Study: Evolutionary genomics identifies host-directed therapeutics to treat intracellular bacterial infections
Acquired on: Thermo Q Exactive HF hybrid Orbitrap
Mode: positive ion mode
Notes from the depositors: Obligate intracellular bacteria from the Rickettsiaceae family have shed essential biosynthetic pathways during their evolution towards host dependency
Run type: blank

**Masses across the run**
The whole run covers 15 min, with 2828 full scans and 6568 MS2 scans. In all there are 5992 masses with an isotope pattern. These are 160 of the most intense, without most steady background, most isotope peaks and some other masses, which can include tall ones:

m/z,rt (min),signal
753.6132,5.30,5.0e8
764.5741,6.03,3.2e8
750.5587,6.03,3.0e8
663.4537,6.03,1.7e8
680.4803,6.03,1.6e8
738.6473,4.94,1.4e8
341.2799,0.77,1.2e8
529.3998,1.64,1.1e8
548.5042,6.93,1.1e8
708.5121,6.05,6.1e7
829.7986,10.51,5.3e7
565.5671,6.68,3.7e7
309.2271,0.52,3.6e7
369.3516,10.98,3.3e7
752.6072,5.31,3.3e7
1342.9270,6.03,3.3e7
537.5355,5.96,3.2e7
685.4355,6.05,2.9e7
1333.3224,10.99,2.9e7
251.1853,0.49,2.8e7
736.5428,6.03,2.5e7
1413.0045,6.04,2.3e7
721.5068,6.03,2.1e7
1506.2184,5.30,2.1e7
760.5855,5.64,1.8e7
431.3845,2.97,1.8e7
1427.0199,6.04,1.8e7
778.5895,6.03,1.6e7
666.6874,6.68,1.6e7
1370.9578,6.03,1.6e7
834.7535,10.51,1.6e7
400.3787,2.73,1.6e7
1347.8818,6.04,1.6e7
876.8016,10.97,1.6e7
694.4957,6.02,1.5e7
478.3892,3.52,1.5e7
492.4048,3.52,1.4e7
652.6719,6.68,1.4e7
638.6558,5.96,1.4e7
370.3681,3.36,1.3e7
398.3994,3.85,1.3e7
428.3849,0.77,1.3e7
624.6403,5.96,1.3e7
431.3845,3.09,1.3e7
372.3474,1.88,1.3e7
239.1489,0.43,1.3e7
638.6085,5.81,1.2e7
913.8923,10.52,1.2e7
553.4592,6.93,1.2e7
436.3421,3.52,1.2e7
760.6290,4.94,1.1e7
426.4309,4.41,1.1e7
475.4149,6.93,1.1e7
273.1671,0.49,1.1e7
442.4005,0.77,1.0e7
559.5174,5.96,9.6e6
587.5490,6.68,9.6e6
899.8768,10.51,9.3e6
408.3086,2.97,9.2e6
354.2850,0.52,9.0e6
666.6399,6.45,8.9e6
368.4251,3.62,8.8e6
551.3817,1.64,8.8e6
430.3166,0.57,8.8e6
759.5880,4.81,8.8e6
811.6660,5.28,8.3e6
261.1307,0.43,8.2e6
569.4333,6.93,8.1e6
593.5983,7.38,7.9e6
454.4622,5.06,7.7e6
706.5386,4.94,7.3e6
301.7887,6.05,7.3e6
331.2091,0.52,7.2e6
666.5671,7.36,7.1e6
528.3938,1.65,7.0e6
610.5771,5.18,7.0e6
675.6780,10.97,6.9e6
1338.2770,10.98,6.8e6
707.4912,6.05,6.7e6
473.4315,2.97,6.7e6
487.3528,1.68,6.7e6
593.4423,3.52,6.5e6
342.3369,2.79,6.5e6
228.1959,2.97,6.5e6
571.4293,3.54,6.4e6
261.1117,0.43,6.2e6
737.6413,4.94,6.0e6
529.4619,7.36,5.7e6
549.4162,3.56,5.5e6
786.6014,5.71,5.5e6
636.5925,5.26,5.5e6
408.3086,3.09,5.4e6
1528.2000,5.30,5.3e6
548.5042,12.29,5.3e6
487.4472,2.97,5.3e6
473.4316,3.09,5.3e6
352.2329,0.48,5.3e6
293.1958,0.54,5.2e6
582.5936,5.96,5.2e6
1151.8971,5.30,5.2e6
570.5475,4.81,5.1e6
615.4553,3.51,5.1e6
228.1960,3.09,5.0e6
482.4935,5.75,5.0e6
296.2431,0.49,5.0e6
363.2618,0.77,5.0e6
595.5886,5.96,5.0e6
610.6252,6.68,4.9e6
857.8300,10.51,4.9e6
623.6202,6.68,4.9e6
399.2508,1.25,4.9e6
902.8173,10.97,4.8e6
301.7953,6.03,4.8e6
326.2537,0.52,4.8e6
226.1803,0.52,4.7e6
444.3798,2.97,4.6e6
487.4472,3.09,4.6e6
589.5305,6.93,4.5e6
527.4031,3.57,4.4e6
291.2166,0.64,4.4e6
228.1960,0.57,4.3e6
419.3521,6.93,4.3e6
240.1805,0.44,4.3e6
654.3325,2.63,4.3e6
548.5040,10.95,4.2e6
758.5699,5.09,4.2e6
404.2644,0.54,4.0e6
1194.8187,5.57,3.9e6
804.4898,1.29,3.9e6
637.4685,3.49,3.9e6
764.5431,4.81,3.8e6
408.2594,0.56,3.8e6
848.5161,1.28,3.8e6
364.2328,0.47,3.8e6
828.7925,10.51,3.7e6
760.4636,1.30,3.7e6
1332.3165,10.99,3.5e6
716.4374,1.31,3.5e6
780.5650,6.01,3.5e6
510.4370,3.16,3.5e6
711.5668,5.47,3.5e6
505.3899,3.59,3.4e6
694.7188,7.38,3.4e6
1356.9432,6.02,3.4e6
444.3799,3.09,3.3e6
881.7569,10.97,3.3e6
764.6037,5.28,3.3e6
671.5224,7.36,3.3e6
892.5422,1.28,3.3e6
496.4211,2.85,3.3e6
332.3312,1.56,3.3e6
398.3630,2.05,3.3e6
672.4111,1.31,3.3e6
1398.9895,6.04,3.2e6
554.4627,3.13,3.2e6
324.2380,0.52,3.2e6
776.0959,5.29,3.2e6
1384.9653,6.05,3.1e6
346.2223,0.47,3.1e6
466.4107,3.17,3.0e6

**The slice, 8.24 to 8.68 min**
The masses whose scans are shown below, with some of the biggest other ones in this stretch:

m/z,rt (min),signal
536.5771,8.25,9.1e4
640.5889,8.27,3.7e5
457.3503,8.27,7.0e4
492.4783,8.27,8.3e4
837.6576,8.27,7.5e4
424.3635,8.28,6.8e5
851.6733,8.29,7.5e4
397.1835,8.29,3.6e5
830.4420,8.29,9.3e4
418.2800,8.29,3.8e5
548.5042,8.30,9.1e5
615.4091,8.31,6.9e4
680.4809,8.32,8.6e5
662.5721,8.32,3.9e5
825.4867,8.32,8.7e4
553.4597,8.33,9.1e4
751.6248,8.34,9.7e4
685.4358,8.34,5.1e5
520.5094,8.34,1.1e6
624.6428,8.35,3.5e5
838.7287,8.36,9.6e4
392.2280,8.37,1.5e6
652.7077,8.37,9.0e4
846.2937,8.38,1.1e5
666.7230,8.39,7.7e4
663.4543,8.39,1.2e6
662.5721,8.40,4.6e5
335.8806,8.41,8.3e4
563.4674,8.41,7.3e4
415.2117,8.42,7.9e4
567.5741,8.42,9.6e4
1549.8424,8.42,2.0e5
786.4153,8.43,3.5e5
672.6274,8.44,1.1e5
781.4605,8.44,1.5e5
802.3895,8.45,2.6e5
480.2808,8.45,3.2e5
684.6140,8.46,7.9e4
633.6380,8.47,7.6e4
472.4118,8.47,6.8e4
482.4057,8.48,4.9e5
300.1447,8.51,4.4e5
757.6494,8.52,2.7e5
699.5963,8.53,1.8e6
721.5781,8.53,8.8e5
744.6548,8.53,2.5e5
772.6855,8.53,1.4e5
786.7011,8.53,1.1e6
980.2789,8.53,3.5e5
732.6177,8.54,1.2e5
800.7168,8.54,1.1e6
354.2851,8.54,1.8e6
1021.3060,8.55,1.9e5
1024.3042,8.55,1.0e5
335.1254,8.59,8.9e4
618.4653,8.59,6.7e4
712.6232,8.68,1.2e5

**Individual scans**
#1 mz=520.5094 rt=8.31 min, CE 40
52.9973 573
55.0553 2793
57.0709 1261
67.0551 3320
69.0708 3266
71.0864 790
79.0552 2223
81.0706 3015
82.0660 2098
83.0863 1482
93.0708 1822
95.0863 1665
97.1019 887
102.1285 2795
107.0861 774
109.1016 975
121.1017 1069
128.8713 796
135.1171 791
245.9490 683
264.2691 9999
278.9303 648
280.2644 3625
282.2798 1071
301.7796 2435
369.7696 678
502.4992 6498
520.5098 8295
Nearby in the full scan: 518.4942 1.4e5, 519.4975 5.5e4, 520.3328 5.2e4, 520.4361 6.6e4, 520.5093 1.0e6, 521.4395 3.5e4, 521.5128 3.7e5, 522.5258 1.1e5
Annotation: Ion formula C34H66NO2+; adduct and structure open. (p = 0.99).
Annotated peaks:
- m/z 55.0553 C4H7+
- m/z 57.0709 C4H9+
- m/z 67.0551 C5H7+
- m/z 69.0708 C5H9+
- m/z 71.0864 C5H11+
- m/z 79.0552 C6H7+
- m/z 81.0706 C6H9+
- m/z 82.0660 C5H8N+
- m/z 83.0863 C6H11+
- m/z 93.0708 C7H9+
- m/z 95.0863 C7H11+
- m/z 97.1019 C7H13+
- m/z 102.1285 C6H16N+
- m/z 107.0861 C8H11+
- m/z 109.1016 C8H13+
- m/z 121.1017 C9H13+
- m/z 135.1171 C10H15+
- m/z 280.2644 C18H34NO+
- m/z 520.5098 C34H66NO2+ (precursor)

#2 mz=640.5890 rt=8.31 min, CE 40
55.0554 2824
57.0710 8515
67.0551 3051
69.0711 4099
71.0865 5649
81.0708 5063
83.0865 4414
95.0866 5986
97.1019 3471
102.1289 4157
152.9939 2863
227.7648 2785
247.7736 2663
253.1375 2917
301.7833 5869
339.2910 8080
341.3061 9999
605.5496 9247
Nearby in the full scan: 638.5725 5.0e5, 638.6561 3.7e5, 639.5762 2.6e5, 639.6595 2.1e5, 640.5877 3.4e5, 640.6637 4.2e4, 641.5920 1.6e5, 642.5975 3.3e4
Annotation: Best ion formula, uncertain: C39H78NO5+. (p = 0.53).
Annotated peaks:
- m/z 55.0554 C4H7+
- m/z 57.0710 C4H9+
- m/z 67.0551 C5H7+
- m/z 69.0711 C5H9+
- m/z 71.0865 C5H11+
- m/z 81.0708 C6H9+
- m/z 83.0865 C6H11+
- m/z 95.0866 C7H11+
- m/z 97.1019 C7H13+
- m/z 339.2910 C21H39O3+

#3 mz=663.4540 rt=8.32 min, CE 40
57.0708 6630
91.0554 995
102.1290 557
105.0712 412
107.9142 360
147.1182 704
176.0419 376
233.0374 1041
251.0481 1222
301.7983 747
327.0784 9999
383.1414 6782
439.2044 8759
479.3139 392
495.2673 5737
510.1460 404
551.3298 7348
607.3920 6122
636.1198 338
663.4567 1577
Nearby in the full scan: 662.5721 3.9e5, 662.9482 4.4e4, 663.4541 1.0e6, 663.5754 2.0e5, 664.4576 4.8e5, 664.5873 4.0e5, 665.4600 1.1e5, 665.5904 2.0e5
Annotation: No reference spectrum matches. No formula scored well. Small ions: 147.1182 C11H15+, 57.0708 C4H9+.

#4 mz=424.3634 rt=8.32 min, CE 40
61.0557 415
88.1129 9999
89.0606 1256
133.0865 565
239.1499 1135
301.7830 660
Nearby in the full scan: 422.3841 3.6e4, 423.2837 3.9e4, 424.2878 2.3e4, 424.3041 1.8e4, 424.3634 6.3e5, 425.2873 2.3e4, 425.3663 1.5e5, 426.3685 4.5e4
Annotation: Best ion formula, uncertain: C22H50NO6+. (p = 0.86). Likely class: Organooxygen compounds.
Annotated peaks:
- m/z 239.1499 C10H23O6+

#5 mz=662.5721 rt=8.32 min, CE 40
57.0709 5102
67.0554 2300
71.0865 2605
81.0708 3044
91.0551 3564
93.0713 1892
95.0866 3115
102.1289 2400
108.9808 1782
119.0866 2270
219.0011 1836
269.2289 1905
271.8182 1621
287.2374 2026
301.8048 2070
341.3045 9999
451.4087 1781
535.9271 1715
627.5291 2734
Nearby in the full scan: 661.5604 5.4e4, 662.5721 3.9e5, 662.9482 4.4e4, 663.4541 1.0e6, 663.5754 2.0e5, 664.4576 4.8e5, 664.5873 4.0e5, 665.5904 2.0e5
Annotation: Best ion formula, uncertain: C41H76NO5+. (p = 0.81). Likely class: Glycerolipids.
Annotated peaks:
- m/z 57.0709 C4H9+
- m/z 67.0554 C5H7+
- m/z 71.0865 C5H11+
- m/z 81.0708 C6H9+
- m/z 91.0551 C7H7+
- m/z 93.0713 C7H9+
- m/z 95.0866 C7H11+
- m/z 119.0866 C9H11+
- m/z 269.2289 C20H29+

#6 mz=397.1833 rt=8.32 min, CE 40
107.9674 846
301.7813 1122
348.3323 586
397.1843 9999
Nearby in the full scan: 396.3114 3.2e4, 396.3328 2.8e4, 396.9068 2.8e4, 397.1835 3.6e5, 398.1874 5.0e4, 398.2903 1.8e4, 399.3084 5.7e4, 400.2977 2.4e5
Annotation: Ion formula C18H30NaO8+; adduct and structure open. This ion alone may not settle the call.

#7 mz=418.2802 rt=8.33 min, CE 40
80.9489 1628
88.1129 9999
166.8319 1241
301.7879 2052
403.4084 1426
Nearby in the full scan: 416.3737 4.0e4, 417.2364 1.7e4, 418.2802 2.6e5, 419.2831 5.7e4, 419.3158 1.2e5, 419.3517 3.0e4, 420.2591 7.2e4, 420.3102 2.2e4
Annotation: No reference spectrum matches. Candidate ion formulas, none certain: C21H40NO7+, score 0.33. Small ions: 88.1129 C5H14N+.

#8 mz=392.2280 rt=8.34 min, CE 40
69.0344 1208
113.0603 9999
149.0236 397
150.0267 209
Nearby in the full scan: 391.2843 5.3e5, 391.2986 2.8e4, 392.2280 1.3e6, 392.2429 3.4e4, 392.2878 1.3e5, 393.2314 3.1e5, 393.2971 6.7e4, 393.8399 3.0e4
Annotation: [M+NH4]+ of C18H30O8; best candidate, uncertain: C=C(C)C(=O)OCCOCCOCCOCCOCCOC(=O)C(=C)C. (p = 0.68).
Possible structures for C18H30O8 [M+NH4]+ (probability):
- C=C(C)C(=O)OCCOCCOCCOCCOCCOC(=O)C(=C)C: 68%
- none of these: 32%
Annotated peaks:
- m/z 69.0344 C4H5O+
- m/z 113.0603 C6H9O2+

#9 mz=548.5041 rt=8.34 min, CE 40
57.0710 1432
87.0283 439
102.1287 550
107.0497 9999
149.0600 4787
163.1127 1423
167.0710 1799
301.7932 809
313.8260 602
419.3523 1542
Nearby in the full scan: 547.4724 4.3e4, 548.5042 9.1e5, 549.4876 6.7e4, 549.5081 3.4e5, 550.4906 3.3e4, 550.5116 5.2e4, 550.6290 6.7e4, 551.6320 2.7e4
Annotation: Likely Irganox 1076, CCCCCCCCCCCCCCCCCCOC(=O)CCc1cc(C(C)(C)C)c(O)c(C(C)(C)C)c1 or a close isomer (C35H62O3, [M+NH4]+). (p = 0.79). Likely class: Fatty Acyls.
Annotated peaks:
- m/z 57.0710 C4H9+
- m/z 107.0497 C7H7O+
- m/z 149.0600 C9H9O2+
- m/z 163.1127 C11H15O+
- m/z 167.0710 C9H11O3+

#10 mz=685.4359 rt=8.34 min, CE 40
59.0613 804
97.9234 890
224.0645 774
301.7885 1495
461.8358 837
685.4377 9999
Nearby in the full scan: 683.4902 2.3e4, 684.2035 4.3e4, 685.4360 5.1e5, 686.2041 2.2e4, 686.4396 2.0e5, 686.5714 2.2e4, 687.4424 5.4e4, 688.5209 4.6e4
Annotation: Ion formula C42H63NaO4P+; adduct and structure open. This ion alone may not settle the call.

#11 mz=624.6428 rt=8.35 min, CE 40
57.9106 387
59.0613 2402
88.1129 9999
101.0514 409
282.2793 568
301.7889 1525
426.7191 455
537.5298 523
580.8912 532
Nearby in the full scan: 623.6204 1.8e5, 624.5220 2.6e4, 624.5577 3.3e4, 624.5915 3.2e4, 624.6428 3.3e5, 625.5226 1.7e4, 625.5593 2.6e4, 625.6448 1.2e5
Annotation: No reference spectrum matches. Candidate ion formulas, none certain: C44H82N+, score 0.20. Small ions: 88.1129 C5H14N+, 59.0613 C2H7N2+.

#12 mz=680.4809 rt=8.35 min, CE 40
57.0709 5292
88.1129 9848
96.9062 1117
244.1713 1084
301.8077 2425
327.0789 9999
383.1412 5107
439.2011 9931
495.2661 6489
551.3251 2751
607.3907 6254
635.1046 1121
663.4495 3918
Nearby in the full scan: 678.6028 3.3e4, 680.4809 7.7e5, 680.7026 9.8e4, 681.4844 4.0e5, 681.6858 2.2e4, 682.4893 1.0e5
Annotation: Ion formula C42H67NO4P+; adduct and structure open. This ion alone may not settle the call.

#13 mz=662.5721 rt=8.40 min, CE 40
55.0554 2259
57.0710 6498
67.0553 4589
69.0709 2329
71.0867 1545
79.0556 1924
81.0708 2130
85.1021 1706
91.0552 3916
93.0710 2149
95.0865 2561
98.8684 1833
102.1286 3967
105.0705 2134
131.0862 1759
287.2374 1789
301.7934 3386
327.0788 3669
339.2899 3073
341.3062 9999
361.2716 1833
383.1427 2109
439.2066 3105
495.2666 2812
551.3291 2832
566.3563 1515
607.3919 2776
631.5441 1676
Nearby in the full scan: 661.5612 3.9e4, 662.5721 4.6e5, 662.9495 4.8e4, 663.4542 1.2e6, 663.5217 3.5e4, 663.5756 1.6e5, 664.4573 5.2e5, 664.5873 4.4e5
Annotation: Ion formula C41H76NO5+; adduct and structure open. (p = 0.99). Likely class: Glycerolipids.
Annotated peaks:
- m/z 55.0554 C4H7+
- m/z 57.0710 C4H9+
- m/z 67.0553 C5H7+
- m/z 69.0709 C5H9+
- m/z 71.0867 C5H11+
- m/z 79.0556 C6H7+
- m/z 81.0708 C6H9+
- m/z 85.1021 C6H13+
- m/z 91.0552 C7H7+
- m/z 93.0710 C7H9+
- m/z 95.0865 C7H11+
- m/z 105.0705 C8H9+
- m/z 131.0862 C10H11+
- m/z 341.3062 C21H41O3+

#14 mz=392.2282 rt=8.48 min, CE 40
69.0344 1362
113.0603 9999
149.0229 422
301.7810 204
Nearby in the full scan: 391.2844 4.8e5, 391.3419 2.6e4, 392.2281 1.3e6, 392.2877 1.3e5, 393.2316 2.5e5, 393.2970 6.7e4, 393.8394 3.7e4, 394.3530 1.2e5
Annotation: Ion C18H34NO8+, likely [M+NH4]+ of C18H30O8; structure open. (p = 0.98).
Possible structures for C18H30O8 [M+NH4]+ (probability):
- C=C(C)C(=O)OCCOCCOCCOCCOCCOC(=O)C(=C)C: 53%
- none of these: 47%
Annotated peaks:
- m/z 69.0344 C4H5O+
- m/z 113.0603 C6H9O2+

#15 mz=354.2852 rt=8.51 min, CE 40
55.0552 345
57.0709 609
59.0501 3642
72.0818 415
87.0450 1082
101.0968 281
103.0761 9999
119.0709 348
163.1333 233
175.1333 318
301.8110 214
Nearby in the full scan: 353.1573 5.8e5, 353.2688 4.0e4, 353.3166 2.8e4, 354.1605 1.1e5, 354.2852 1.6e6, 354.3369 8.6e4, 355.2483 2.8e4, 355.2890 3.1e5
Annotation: Ion C17H40NO6+, likely [M+NH4]+ of C17H36O6; structure open. (p = 0.95). Likely class: Organooxygen compounds.
Possible structures for C17H36O6 [M+NH4]+ (probability):
- CCCCOCCOCCOCOCCOCCOCCCC: 38%
- none of these: 62%
Annotated peaks:
- m/z 57.0709 C4H9+
- m/z 59.0501 C3H7O+
- m/z 87.0450 C4H7O2+
- m/z 103.0761 C5H11O2+

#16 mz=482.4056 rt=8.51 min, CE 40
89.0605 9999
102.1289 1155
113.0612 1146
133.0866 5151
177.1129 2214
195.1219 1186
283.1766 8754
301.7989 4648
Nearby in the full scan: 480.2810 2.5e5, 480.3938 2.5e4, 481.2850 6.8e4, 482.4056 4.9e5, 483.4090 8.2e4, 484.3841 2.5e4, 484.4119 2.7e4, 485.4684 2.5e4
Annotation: Ion C25H56NO7+, likely [M+NH4]+ of C25H52O7; structure open. (p = 0.91). Likely class: Organooxygen compounds.
Possible structures for C25H52O7 [M+NH4]+ (probability):
- CCCCCCCCCCCCCOCCOCCOCCOCCOCCOCCO: 28%
- CCCCCCCCCCCC(C)OCCOCCOCCOCCOCCOCCO (in silico): 6%
- none of these: 66%
Annotated peaks:
- m/z 113.0612 C6H9O2+
- m/z 283.1766 C12H27O7+

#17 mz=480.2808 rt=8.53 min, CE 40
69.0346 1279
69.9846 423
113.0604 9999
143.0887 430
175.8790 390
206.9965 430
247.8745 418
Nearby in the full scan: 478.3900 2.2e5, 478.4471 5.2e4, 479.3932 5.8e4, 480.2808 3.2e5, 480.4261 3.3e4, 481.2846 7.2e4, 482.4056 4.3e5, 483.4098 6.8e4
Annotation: [M+NH4]+ of C22H38O10; best candidate, uncertain: C=C(C)C(=O)OCCOCCOCCOCCOCCOCCOCCOC(=O)C(=C)C. (p = 0.54).
Possible structures for C22H38O10 [M+NH4]+ (probability):
- C=C(C)C(=O)OCCOCCOCCOCCOCCOCCOCCOC(=O)C(=C)C: 54%
- none of these: 46%
Annotated peaks:
- m/z 69.0346 C4H5O+
- m/z 113.0604 C6H9O2+

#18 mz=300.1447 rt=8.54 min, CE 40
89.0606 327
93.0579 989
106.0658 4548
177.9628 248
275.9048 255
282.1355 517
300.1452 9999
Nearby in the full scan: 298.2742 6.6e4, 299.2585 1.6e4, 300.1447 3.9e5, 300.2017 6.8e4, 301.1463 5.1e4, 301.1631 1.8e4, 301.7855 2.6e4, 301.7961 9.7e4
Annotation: Level 4: C14H21NO6 | [M+H]+.
Annotated peaks:
- m/z 89.0606 C4H9O2+
- m/z 93.0579 C6H7N+•
- m/z 106.0658 C7H8N+
- m/z 282.1355 C14H20NO5+ loss of H2O
- m/z 300.1452 C14H22NO6+ (precursor)

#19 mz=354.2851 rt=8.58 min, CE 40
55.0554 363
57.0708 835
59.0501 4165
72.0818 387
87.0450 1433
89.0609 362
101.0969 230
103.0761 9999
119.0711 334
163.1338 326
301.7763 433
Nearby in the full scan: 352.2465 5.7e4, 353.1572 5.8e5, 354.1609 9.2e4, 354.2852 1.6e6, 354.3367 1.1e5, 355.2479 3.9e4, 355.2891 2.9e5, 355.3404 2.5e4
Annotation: Ion C17H40NO6+, likely [M+NH4]+ of C17H36O6; structure open. (p = 0.95). Likely class: Organooxygen compounds.
Possible structures for C17H36O6 [M+NH4]+ (probability):
- CCCCOCCOCCOCOCCOCCOCCCC: 38%
- none of these: 62%
Annotated peaks:
- m/z 57.0708 C4H9+
- m/z 59.0501 C3H7O+
- m/z 87.0450 C4H7O2+
- m/z 103.0761 C5H11O2+

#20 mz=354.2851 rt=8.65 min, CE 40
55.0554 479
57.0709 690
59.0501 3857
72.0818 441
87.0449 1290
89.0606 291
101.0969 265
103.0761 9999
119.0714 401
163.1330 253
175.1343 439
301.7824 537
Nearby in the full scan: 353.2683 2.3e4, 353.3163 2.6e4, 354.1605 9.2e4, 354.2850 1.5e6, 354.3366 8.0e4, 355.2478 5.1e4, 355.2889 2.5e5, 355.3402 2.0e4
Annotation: Ion C17H40NO6+, likely [M+NH4]+ of C17H36O6; structure open. (p = 0.95). Likely class: Organooxygen compounds.
Possible structures for C17H36O6 [M+NH4]+ (probability):
- CCCCOCCOCCOCOCCOCCOCCCC: 38%
- none of these: 62%
Annotated peaks:
- m/z 55.0554 C4H7+
- m/z 57.0709 C4H9+
- m/z 59.0501 C3H7O+
- m/z 87.0449 C4H7O2+
- m/z 103.0761 C5H11O2+
- m/z 119.0714 C5H11O3+
- m/z 175.1343 C9H19O3+

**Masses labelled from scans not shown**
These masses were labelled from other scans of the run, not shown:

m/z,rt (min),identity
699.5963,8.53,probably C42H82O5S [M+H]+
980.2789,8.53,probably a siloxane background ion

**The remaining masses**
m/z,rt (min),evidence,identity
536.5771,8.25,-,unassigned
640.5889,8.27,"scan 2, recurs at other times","tentatively C39H78NO5+ (perhaps background, or a peak's tail)"
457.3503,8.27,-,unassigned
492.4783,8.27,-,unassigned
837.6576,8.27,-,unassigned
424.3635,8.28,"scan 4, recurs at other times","tentatively C22H50NO6+ (perhaps background, or a peak's tail)"
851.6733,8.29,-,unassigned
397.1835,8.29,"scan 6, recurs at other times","probably C18H30NaO8+ (perhaps background, or a peak's tail)"
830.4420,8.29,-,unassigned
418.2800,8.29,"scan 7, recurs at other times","unassigned (perhaps background, or a peak's tail)"
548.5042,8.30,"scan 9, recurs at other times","likely Irganox 1076 or an isomer, C35H62O3 [M+NH4]+, usually a lab contaminant (perhaps background, or a peak's tail)"
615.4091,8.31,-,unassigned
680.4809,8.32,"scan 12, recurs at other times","probably C42H67NO4P+ (perhaps background, or a peak's tail)"
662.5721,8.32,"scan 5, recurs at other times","tentatively C41H76NO5+ (perhaps background, or a peak's tail)"
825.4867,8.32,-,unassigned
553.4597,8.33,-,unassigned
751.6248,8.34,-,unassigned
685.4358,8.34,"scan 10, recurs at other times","probably C42H63NaO4P+ (perhaps background, or a peak's tail)"
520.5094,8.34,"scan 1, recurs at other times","C34H66NO2+ (perhaps background, or a peak's tail)"
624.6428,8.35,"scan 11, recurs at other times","unassigned (perhaps background, or a peak's tail)"
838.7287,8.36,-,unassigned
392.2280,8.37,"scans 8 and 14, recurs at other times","tentatively C=C(C)C(=O)OCCOCCOCCOCCOCCOC(=O)C(=C)C, C18H30O8 [M+NH4]+, usually a lab contaminant (perhaps background, or a peak's tail)"
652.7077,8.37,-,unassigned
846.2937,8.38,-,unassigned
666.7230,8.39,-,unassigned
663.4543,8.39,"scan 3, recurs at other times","unassigned (perhaps background, or a peak's tail)"
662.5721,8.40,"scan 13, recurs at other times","C41H76NO5+ (perhaps background, or a peak's tail)"
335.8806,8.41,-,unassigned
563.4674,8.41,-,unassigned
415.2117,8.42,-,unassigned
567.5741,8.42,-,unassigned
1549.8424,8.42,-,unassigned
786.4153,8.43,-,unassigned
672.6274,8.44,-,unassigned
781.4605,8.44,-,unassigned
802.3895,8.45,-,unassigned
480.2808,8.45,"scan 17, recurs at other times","tentatively C=C(C)C(=O)OCCOCCOCCOCCOCCOCCOCCOC(=O)C(=C)C, C22H38O10 [M+NH4]+, usually a lab contaminant (perhaps background, or a peak's tail)"
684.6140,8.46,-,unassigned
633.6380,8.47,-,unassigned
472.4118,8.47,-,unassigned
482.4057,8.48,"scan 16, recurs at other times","probably C25H52O7 [M+NH4]+ (perhaps background, or a peak's tail)"
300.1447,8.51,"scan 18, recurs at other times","probably C14H21NO6 [M+H]+ (perhaps background, or a peak's tail)"
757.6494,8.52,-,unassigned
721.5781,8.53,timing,probably [M+Na]+ of the molecule that gives 699.5963 (C42H82O5S)
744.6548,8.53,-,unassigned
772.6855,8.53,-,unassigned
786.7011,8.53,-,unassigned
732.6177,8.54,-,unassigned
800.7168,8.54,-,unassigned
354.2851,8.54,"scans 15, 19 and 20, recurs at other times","probably C17H36O6 [M+NH4]+ (perhaps background, or a peak's tail)"
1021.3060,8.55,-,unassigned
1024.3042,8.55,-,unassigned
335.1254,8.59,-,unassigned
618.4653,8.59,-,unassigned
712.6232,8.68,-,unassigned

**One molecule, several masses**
- At 8.53 min, 2 masses probably come from one molecule, C42H82O5S: 699.5963 [M+H]+ and 721.5781 [M+Na]+.